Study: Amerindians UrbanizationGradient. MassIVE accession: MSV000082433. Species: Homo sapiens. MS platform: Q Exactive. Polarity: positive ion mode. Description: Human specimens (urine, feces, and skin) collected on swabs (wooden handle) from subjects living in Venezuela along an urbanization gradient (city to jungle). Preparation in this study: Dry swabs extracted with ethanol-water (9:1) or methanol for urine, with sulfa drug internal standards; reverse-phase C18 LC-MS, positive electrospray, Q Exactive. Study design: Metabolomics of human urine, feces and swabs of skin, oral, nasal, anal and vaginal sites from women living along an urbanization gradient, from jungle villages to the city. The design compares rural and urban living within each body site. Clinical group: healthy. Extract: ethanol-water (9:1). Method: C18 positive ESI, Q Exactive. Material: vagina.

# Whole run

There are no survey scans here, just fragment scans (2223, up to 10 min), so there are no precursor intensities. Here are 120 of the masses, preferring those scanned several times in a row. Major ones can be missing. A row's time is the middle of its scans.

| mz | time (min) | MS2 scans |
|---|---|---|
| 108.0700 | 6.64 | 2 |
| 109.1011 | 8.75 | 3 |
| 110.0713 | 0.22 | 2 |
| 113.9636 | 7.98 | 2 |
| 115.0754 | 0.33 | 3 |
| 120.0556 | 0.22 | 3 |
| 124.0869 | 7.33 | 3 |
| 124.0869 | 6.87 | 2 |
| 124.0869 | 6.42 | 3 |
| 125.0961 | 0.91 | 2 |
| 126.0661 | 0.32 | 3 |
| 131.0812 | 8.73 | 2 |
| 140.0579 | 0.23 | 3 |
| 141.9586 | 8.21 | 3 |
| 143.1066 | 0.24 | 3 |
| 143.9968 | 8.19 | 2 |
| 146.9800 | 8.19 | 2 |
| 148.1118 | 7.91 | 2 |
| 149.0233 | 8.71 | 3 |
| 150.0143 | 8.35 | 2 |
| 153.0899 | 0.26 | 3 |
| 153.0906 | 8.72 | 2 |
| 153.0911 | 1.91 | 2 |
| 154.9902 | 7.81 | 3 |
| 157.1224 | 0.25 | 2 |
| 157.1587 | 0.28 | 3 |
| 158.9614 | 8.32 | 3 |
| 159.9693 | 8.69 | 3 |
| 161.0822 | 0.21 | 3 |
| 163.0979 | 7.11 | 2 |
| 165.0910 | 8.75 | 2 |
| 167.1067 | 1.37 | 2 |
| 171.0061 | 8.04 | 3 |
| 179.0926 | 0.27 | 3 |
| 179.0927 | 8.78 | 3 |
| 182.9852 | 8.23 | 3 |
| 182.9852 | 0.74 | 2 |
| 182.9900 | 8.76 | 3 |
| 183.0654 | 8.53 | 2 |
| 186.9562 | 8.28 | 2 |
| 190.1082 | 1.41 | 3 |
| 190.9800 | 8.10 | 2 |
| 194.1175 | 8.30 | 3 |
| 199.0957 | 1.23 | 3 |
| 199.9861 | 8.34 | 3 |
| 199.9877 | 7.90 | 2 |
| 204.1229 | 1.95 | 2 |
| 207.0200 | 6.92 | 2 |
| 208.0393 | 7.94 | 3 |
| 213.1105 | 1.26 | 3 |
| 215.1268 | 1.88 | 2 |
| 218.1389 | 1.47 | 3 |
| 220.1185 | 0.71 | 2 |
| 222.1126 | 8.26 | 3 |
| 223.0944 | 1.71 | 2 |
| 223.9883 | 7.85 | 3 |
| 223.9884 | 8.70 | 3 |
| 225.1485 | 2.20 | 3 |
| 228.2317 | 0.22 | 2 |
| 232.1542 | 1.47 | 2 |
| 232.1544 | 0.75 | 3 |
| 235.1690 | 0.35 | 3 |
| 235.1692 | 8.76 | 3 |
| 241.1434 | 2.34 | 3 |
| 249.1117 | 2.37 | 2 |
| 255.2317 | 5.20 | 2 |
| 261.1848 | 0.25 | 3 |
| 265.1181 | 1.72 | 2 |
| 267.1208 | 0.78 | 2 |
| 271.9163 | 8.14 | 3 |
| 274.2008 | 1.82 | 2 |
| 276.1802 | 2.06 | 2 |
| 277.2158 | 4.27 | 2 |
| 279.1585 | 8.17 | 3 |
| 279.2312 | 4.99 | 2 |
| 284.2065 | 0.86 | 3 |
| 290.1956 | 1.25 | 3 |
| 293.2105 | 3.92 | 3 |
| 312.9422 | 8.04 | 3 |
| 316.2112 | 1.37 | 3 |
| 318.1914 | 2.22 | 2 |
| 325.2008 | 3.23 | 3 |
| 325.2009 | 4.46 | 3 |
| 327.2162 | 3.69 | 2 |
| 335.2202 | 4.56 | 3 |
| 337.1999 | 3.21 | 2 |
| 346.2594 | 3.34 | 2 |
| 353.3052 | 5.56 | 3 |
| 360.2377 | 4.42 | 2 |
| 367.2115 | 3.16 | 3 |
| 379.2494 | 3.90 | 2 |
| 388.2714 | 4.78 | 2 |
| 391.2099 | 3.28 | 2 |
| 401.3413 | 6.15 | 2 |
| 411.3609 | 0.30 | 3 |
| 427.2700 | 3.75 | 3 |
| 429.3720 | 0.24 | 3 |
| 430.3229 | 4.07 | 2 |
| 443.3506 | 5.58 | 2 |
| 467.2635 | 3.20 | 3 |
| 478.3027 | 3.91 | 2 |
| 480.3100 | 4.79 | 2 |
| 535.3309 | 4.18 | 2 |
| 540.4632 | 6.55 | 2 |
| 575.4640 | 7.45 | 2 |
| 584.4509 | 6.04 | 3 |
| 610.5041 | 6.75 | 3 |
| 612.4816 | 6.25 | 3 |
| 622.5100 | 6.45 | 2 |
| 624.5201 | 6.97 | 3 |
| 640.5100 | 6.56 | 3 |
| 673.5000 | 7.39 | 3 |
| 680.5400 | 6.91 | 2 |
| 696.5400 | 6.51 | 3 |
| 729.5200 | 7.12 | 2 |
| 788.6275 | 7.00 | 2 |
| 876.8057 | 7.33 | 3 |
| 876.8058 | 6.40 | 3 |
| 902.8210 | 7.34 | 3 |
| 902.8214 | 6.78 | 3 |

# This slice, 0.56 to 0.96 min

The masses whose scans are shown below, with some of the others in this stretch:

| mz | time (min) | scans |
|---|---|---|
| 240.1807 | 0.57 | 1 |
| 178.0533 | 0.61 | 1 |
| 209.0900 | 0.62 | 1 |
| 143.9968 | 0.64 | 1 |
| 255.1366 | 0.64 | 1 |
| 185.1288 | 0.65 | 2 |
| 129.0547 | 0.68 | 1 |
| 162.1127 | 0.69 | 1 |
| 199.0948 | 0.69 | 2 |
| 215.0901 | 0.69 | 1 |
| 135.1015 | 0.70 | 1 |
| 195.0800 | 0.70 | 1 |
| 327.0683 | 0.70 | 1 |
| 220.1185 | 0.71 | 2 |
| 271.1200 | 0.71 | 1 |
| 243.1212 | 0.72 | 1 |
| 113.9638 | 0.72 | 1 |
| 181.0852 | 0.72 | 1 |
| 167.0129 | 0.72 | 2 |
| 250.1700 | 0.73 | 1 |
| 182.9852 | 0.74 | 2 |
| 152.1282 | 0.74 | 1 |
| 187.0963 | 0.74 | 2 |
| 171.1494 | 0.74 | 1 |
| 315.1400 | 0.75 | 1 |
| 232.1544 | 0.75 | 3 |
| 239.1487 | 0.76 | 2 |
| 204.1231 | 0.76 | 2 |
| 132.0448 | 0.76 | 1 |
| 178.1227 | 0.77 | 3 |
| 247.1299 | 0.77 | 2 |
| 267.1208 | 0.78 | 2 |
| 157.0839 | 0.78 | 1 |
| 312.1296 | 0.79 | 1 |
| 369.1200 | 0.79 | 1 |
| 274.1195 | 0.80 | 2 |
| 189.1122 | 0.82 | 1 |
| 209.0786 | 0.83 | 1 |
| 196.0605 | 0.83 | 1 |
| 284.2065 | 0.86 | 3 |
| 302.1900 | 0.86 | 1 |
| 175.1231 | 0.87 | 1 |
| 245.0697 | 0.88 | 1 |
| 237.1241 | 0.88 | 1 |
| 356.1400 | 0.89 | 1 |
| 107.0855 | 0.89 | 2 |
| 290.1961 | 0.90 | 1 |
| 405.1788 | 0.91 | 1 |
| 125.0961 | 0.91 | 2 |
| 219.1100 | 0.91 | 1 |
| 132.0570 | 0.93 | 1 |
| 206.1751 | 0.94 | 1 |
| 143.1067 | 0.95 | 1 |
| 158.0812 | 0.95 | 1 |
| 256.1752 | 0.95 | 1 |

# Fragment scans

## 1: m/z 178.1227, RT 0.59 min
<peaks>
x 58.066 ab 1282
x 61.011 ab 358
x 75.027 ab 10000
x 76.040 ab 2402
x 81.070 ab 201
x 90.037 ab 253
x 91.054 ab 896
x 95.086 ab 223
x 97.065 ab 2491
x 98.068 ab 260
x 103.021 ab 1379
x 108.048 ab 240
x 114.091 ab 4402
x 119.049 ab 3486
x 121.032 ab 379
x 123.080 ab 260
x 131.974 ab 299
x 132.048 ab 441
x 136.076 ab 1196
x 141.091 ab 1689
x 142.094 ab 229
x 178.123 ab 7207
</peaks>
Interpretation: Composition C11H16NO+; not identified further.

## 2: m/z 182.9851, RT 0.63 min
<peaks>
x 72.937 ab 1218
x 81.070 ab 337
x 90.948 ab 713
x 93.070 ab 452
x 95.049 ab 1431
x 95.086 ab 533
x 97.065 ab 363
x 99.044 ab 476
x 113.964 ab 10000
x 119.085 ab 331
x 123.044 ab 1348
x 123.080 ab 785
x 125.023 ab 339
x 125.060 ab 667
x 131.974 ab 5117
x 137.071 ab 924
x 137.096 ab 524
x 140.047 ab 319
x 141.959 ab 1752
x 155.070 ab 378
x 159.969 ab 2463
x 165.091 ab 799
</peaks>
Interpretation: Likely iron adduct ion: FeC5H7N2O2+. This scan alone may not settle the call. (p = 0.92)

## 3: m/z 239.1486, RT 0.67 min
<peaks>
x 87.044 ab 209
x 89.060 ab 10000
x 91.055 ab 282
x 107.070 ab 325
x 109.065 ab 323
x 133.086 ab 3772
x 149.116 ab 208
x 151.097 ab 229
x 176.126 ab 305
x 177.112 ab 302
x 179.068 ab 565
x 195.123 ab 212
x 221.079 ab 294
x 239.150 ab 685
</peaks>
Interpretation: Composition C10H23O6+; not identified further. Possibly formed in the source. (p = 1.00).
Peaks: m/z 89.060 C4H9O2+ loss of C6H14O4 | m/z 239.150 precursor

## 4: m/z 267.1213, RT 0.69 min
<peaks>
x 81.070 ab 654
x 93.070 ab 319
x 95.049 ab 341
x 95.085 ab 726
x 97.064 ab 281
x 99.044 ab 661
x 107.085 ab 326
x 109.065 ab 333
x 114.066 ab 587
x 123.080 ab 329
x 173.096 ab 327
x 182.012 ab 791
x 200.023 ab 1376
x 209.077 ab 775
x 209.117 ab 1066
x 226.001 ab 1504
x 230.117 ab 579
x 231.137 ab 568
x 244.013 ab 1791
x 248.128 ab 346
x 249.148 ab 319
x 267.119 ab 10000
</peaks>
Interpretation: By mass alone: 114.066 C4H8N3O+, 107.085 C8H11+, 95.085 C7H11+, 93.070 C7H9+, 81.070 C6H9+.

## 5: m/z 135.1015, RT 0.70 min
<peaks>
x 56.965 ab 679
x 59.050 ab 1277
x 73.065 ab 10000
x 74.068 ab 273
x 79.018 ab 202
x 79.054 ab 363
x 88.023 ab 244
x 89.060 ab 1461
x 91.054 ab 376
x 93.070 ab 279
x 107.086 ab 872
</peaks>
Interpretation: [M+H]+ of C6H14O3, probably 2-(2-Ethoxyethoxy)ethanol, CCOCCOCCO. (p = 0.79). Likely class: Organooxygen compounds.
Peaks: m/z 59.050 C3H7O+ loss of C3H8O2 | m/z 73.065 C4H9O+ from *CCOCC | m/z 89.060 C4H9O2+ loss of C2H6O
Possible structures for C6H14O3 [M+H]+ (probability): 2-(2-Ethoxyethoxy)ethanol, CCOCCOCCO, p=0.79 | something else, p=0.21

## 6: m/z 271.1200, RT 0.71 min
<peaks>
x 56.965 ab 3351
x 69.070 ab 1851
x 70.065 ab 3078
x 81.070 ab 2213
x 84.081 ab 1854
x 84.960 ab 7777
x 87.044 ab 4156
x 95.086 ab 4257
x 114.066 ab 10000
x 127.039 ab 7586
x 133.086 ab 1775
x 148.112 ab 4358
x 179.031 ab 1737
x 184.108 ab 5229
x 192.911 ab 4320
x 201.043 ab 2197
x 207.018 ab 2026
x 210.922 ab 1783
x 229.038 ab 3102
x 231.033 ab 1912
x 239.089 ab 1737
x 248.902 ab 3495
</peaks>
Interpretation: By mass alone: 148.112 C10H14N+, 95.086 C7H11+, 87.044 C4H7O2+, 84.081 C5H10N+, 81.070 C6H9+, 70.065 C4H8N+, 69.070 C5H9+.

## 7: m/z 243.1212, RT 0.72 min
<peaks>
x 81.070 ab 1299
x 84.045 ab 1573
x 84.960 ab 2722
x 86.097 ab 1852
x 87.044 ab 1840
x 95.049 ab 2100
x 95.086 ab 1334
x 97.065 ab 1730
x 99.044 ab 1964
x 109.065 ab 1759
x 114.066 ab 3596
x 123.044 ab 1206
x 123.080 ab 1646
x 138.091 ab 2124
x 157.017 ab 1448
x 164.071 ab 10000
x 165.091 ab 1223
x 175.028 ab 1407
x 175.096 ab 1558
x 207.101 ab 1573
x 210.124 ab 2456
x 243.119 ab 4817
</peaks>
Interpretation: Mass differences fit 2 H2O to 207.101. By mass alone: 95.086 C7H11+, 87.044 C4H7O2+, 86.097 C5H12N+, 84.045 C4H6NO+, 81.070 C6H9+.

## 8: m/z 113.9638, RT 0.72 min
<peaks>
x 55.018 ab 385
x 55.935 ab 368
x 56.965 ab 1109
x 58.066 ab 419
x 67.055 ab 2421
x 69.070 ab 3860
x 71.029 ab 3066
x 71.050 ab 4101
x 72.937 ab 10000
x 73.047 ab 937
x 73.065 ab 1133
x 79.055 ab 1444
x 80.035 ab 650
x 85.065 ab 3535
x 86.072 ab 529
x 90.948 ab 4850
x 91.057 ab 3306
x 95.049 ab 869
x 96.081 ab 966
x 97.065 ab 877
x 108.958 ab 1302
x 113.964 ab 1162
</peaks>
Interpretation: No annotation.

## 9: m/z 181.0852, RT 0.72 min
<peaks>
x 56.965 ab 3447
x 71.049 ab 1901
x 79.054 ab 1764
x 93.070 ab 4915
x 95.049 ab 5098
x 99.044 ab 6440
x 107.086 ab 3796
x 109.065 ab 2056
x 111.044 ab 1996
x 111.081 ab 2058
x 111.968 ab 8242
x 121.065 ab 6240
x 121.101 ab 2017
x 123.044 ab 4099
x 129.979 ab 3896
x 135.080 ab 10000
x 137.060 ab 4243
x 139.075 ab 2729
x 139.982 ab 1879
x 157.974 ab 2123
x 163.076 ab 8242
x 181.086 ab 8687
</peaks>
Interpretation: Likely formula C10H12O3 ([M+H]+, ion C10H13O3+). (p = 0.71).
Peaks: m/z 71.049 C4H7O+ loss of C6H6O2 | m/z 79.054 C6H7+ loss of C4H6O3 | m/z 93.070 C7H9+ loss of C3H4O3 | m/z 95.049 C6H7O+ loss of C4H6O2 | m/z 99.044 C5H7O2+ loss of C5H6O | m/z 107.086 C8H11+ loss of C2H2O3 | m/z 109.065 C7H9O+ loss of C3H4O2 | m/z 111.044 C6H7O2+ loss of C4H6O | m/z 111.081 C7H11O+ loss of C3H2O2 | m/z 121.065 C8H9O+ loss of C2H4O2 | m/z 123.044 C7H7O2+ loss of C3H6O | m/z 135.080 C9H11O+ loss of CH2O2 | m/z 137.060 C8H9O2+ loss of C2H4O | m/z 139.075 C8H11O2+ loss of C2H2O | m/z 163.076 C10H11O2+ loss of H2O | m/z 181.086 precursor

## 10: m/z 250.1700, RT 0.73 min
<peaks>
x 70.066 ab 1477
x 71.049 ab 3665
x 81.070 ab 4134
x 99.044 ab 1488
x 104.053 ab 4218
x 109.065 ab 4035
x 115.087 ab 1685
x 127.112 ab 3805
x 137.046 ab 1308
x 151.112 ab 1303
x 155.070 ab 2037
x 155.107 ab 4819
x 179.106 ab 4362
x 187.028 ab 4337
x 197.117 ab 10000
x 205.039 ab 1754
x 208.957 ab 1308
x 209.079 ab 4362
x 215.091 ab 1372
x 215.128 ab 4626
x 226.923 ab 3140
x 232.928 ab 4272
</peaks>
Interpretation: By mass alone: 115.087 C5H11N2O+, 70.066 C4H8N+.

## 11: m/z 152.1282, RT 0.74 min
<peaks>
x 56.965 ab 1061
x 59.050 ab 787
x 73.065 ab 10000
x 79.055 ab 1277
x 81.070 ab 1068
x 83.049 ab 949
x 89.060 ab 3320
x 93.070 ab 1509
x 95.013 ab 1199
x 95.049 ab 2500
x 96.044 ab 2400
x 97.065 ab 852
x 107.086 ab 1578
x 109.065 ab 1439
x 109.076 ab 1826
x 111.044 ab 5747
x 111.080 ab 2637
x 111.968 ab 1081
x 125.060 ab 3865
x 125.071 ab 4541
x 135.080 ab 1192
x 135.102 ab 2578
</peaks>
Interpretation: Elutes with scan 5, and the two masses fit one molecule, C6H14O3, as [M+H]+ there and [M+NH4]+ here. [M+NH4]+ of C6H14O3; best candidate, uncertain: 2-(2-Ethoxyethoxy)ethanol, CCOCCOCCO. Some main peaks are unassigned, so the spectrum may be mixed.

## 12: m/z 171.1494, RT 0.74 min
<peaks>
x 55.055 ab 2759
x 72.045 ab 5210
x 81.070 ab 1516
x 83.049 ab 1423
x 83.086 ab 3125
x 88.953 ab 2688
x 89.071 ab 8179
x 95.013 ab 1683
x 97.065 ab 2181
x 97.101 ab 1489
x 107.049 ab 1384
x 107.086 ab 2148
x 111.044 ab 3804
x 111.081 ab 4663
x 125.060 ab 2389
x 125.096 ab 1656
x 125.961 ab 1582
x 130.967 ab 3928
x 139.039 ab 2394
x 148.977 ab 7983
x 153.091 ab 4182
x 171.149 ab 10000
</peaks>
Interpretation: Ion formula probably C9H19N2O+.

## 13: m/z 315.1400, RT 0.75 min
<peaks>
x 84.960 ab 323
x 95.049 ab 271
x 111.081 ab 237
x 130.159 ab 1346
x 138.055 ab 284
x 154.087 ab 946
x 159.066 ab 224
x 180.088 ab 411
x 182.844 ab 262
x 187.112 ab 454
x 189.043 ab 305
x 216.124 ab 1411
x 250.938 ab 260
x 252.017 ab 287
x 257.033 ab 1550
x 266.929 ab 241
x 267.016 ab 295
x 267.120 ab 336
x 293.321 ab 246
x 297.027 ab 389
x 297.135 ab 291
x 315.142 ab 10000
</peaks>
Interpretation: By mass alone: 154.087 C8H12NO2+.

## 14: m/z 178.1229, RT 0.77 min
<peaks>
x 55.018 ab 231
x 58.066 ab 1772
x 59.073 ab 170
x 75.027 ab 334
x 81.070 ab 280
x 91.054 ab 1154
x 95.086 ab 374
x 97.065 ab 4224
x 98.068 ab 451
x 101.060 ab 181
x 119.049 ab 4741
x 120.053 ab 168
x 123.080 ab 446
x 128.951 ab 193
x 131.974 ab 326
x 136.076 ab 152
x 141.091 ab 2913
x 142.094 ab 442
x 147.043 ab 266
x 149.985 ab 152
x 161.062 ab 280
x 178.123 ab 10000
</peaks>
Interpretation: [M]+ of C11H16NO; best candidate, uncertain: trimethyl(phenacyl)azanium, C[N+](C)(C)CC(=O)c1ccccc1. (p = 0.69).
Peaks: m/z 55.018 C3H3O+ loss of C8H13N | m/z 58.066 C3H8N+ loss of C8H8O | m/z 81.070 C6H9+ loss of C5H7NO | m/z 91.054 C7H7+ loss of C4H9NO | m/z 95.086 C7H11+ loss of C4H5NO | m/z 97.065 C6H9O+ loss of C5H7N | m/z 119.049 C8H7O+ loss of C3H9N | m/z 178.123 precursor
Possible structures for C11H16NO [M]+ (probability): trimethyl(phenacyl)azanium, C[N+](C)(C)CC(=O)c1ccccc1, p=0.69 | something else, p=0.31

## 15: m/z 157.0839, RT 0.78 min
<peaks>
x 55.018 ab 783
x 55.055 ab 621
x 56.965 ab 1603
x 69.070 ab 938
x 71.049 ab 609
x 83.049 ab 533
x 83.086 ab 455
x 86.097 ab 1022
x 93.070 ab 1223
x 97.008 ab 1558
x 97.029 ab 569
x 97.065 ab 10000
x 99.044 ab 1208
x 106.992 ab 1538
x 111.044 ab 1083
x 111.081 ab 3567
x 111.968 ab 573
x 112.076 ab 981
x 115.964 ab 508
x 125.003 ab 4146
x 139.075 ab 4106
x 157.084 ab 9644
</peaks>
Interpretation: Not annotated.

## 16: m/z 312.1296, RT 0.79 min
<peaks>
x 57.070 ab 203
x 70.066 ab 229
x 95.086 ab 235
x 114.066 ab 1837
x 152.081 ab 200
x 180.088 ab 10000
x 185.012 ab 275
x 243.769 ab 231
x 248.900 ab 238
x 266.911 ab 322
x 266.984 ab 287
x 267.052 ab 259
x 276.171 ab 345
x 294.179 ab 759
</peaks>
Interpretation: Ion formula probably C12H18N5O5+. (p = 0.68). Likely class: Purine nucleosides.
Peaks: m/z 114.066 C4H8N3O+ loss of C8H10N2O4 | m/z 180.088 C7H10N5O+ loss of C5H8O4

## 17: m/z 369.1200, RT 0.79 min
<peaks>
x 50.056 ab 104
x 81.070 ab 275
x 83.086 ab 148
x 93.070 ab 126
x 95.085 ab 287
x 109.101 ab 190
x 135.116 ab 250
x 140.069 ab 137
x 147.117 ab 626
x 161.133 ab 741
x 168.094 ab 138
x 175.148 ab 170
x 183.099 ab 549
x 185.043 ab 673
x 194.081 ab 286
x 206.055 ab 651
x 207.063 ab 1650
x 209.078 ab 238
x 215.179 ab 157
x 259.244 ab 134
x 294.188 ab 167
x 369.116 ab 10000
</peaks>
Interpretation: Ion formula probably C17H21O9+. The call may need more than this one scan.

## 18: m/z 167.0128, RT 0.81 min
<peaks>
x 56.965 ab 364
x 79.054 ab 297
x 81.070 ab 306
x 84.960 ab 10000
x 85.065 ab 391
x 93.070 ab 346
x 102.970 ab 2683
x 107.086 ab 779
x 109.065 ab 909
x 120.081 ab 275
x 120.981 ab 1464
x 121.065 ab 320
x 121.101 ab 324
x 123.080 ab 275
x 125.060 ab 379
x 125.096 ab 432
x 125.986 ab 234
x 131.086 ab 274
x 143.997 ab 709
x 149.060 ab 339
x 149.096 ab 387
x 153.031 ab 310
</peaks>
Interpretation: Likely inorganic or metal-containing ion. (p = 0.80)

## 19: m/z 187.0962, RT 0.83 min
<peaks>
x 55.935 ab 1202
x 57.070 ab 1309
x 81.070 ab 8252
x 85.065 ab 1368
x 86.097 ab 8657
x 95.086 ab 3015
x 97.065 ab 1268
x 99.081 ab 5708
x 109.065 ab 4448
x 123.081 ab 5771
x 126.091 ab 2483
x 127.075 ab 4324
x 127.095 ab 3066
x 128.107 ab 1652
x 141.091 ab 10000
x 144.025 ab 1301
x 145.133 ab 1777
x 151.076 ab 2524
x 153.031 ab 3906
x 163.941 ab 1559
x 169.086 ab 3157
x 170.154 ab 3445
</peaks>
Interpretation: Mass differences fit H2O to 169.086, 2 H2O to 151.076, CH2O2 to 141.091, C2H4O2 to 127.075. By mass alone: 95.086 C7H11+, 81.070 C6H9+, 57.070 C4H9+.

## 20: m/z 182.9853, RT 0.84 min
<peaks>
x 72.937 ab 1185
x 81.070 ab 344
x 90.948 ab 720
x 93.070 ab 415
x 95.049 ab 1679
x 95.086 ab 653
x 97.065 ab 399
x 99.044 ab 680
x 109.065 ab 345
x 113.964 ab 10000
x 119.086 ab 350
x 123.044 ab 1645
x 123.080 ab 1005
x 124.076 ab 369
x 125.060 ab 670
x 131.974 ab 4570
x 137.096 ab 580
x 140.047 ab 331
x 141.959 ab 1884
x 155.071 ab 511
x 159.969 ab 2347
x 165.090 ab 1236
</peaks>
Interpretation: Likely iron adduct ion: FeC5H7N2O2+. This scan alone may not settle the call. (p = 0.92)

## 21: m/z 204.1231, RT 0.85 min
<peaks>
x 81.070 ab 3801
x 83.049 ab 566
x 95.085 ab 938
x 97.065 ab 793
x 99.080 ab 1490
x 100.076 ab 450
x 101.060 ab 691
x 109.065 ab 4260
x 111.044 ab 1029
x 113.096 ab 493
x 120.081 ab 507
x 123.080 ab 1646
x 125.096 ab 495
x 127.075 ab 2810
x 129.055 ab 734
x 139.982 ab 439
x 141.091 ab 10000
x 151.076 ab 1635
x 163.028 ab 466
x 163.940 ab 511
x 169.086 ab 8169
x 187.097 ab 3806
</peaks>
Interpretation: Level 3: related to the [M+NH4]+ ion of gamma-Octanolactone, CCCCC1CCC(=O)O1, with +CO2 (+43.9898 Da). So [M+NH4]+ of C9H14O4. The scaffold is a hypothesis.
Peaks: m/z 81.070 C6H9+ loss of C3H9NO4 | m/z 83.049 C5H7O+ loss of C4H11NO3 | m/z 100.076 C5H10NO+ loss of C4H8O3 | m/z 111.044 C6H7O2+ | m/z 127.075 C7H11O2+ loss of C2H7NO2 | m/z 129.055 C6H9O3+ loss of C3H9NO | m/z 141.091 C8H13O2+ loss of CH5NO2 | m/z 151.076 C9H11O2+ loss of 2 H2O + NH3 | m/z 169.086 C9H13O3+ loss of H2O + NH3 | m/z 187.097 C9H15O4+ loss of NH3

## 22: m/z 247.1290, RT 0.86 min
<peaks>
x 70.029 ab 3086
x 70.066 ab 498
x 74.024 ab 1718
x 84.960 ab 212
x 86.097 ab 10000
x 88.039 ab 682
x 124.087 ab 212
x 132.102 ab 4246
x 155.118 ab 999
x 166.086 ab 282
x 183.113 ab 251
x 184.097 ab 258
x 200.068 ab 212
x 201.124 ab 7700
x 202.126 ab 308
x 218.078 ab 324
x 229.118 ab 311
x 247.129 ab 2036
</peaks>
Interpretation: Likely formula C10H18N2O5 ([M+H]+, ion C10H19N2O5+). (p = 0.99).
Peaks: m/z 70.029 C3H4NO+ loss of C7H15NO4 | m/z 70.066 C4H8N+ loss of C6H11NO5 | m/z 74.024 C2H4NO2+ loss of C8H15NO3 | m/z 86.097 C5H12N+ loss of C5H7NO5 | m/z 88.039 C3H6NO2+ loss of C7H13NO3 | m/z 132.102 C6H14NO2+ loss of C4H5NO3 | m/z 155.118 C8H15N2O+ loss of C2H4O4 | m/z 201.124 C9H17N2O3+ loss of CH2O2 | m/z 247.129 precursor
Possible structures for C10H18N2O5 [M+H]+ (probability): beta-Aspartylleucine, CC(C)CC(NC(=O)CC(N)C(=O)O)C(=O)O, p=0.43 | Asp-Ile, CCC(C)C(NC(=O)C(N)CC(=O)O)C(=O)O, p=0.03 | something else, p=0.54

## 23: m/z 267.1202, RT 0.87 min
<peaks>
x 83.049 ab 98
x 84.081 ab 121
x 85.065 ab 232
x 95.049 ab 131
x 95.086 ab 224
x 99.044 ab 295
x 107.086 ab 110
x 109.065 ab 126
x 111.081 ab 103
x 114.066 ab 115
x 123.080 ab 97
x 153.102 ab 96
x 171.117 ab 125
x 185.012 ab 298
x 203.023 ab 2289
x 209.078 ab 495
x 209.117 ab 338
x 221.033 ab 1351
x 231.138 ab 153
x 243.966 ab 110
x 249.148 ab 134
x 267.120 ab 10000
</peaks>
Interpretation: Ion formula probably C12H20NaO5+. This ion alone may not settle the call.

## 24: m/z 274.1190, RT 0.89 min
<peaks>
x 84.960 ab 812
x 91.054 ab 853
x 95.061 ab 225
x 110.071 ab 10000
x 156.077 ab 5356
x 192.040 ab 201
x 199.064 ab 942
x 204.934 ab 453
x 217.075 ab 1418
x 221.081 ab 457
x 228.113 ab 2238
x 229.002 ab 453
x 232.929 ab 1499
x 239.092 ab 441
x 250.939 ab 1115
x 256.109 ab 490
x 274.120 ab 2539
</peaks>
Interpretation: Likely formula C14H15N3O3 ([M+H]+, ion C14H16N3O3+). (p = 0.93).
Peaks: m/z 91.054 C7H7+ loss of C7H9N3O3 | m/z 110.071 C5H8N3+ loss of C9H8O3 | m/z 156.077 C6H10N3O2+ loss of C8H6O | m/z 217.075 C12H11NO3+• | m/z 228.113 C13H14N3O+ loss of CH2O2 | m/z 256.109 C14H14N3O2+ loss of H2O | m/z 274.120 precursor
Possible structures for C14H15N3O3 [M+H]+ (probability): O=C(Cc1ccccc1)NC(Cc1cnc[nH]1)C(=O)O, p=0.47 | something else, p=0.53

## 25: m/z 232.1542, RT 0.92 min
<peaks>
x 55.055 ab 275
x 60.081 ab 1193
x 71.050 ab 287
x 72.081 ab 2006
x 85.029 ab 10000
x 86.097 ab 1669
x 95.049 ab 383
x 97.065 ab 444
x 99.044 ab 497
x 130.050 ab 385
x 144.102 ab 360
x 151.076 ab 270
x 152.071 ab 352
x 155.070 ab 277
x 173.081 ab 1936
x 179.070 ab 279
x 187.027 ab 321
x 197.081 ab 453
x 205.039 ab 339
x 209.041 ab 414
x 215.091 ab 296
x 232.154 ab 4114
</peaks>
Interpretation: Lipid: CAR 4:0 (C11H21NO4, [M+H]+). The spectrum gives chain length, not branching or attachment site.
Peaks: m/z 60.081 C3H10N+ loss of C8H12O4 | m/z 72.081 C4H10N+ loss of C7H12O4 | m/z 85.029 C4H5O2+ loss of C7H17NO2 | m/z 86.097 C5H12N+ loss of C6H10O4 | m/z 97.065 C6H9O+ loss of C5H13NO3 | m/z 99.044 C5H7O2+ loss of C6H15NO2 | m/z 173.081 C8H13O4+ loss of C3H9N | m/z 232.154 precursor

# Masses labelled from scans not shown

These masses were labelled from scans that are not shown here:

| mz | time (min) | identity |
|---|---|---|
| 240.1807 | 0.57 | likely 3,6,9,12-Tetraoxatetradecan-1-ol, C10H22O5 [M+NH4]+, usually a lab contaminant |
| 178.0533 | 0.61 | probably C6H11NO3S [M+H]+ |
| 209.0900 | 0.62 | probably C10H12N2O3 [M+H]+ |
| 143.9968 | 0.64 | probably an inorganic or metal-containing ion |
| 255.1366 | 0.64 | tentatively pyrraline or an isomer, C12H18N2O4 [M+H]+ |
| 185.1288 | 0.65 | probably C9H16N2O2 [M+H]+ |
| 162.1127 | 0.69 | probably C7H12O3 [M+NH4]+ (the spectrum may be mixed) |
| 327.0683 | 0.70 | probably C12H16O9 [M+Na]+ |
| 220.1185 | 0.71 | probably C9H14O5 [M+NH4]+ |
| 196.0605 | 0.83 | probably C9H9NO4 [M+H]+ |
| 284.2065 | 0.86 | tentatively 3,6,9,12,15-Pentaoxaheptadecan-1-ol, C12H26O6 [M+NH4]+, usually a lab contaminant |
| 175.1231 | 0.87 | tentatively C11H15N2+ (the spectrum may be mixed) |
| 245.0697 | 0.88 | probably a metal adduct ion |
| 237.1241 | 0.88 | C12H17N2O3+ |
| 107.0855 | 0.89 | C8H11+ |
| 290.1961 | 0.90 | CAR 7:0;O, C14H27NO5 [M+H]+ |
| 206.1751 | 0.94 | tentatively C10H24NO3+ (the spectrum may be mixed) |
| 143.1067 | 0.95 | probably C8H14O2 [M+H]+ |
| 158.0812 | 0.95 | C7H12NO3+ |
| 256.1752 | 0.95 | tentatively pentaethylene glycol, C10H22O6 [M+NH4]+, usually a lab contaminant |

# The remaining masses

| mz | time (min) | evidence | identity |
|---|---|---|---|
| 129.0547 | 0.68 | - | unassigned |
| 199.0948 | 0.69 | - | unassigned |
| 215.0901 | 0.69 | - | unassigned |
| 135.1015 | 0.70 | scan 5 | likely 2-(2-Ethoxyethoxy)ethanol, C6H14O3 [M+H]+, usually a lab contaminant |
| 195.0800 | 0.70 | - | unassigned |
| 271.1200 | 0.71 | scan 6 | unassigned |
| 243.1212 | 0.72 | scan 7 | unassigned |
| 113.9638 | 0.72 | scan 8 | unassigned |
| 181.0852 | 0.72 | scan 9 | probably C10H12O3 [M+H]+ |
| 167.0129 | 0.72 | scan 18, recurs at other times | probably an inorganic or metal-containing ion (perhaps background, or a peak's tail) |
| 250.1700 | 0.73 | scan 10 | unassigned |
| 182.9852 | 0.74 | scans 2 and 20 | probably an iron adduct ion |
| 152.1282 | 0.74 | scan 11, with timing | probably [M+NH4]+ of the molecule that gives 135.1015 (likely 2-(2-Ethoxyethoxy)ethanol), usually a lab contaminant |
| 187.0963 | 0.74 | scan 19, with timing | probably [M+H]+ of the molecule that gives 204.1231 (C9H14O4) |
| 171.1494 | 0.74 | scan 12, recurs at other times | tentatively C9H19N2O+ (perhaps background, or a peak's tail) |
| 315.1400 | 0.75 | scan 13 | unassigned |
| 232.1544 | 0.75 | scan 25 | CAR 4:0, C11H21NO4 [M+H]+ |
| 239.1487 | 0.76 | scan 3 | C10H23O6+ |
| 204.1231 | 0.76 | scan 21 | probably C9H14O4 [M+NH4]+ |
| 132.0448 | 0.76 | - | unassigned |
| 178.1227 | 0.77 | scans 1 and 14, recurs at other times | tentatively trimethyl(phenacyl)azanium, C11H16NO [M]+ (perhaps background, or a peak's tail) |
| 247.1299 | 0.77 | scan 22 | probably C10H18N2O5 [M+H]+ |
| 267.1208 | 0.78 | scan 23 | tentatively C12H20NaO5+ |
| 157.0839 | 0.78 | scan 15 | unassigned |
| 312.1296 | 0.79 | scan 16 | tentatively C12H18N5O5+ |
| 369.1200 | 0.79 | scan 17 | tentatively C17H21O9+ |
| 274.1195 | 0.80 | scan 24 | probably C14H15N3O3 [M+H]+ |
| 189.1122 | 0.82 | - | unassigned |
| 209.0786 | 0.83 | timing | probably [M+Na]+ of the molecule that gives 204.1231 (C9H14O4) |
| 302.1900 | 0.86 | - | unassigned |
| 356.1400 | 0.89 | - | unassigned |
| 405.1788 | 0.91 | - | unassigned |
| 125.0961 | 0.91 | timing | probably [M+H-H2O]+ of the molecule that gives 143.1067 (C8H14O2) |
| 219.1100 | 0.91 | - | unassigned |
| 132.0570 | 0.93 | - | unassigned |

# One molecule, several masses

- At 0.70 min, 2 masses probably come from one molecule, likely 2-(2-Ethoxyethoxy)ethanol (C6H14O3), usually a lab contaminant: 135.1015 [M+H]+ and 152.1282 [M+NH4]+.
- At 0.76 min, 3 masses probably come from one molecule, C9H14O4: 204.1231 [M+NH4]+, 187.0963 [M+H]+ and 209.0786 [M+Na]+.
- At 0.95 min, 2 masses probably come from one molecule, C8H14O2: 143.1067 [M+H]+ and 125.0961 [M+H-H2O]+.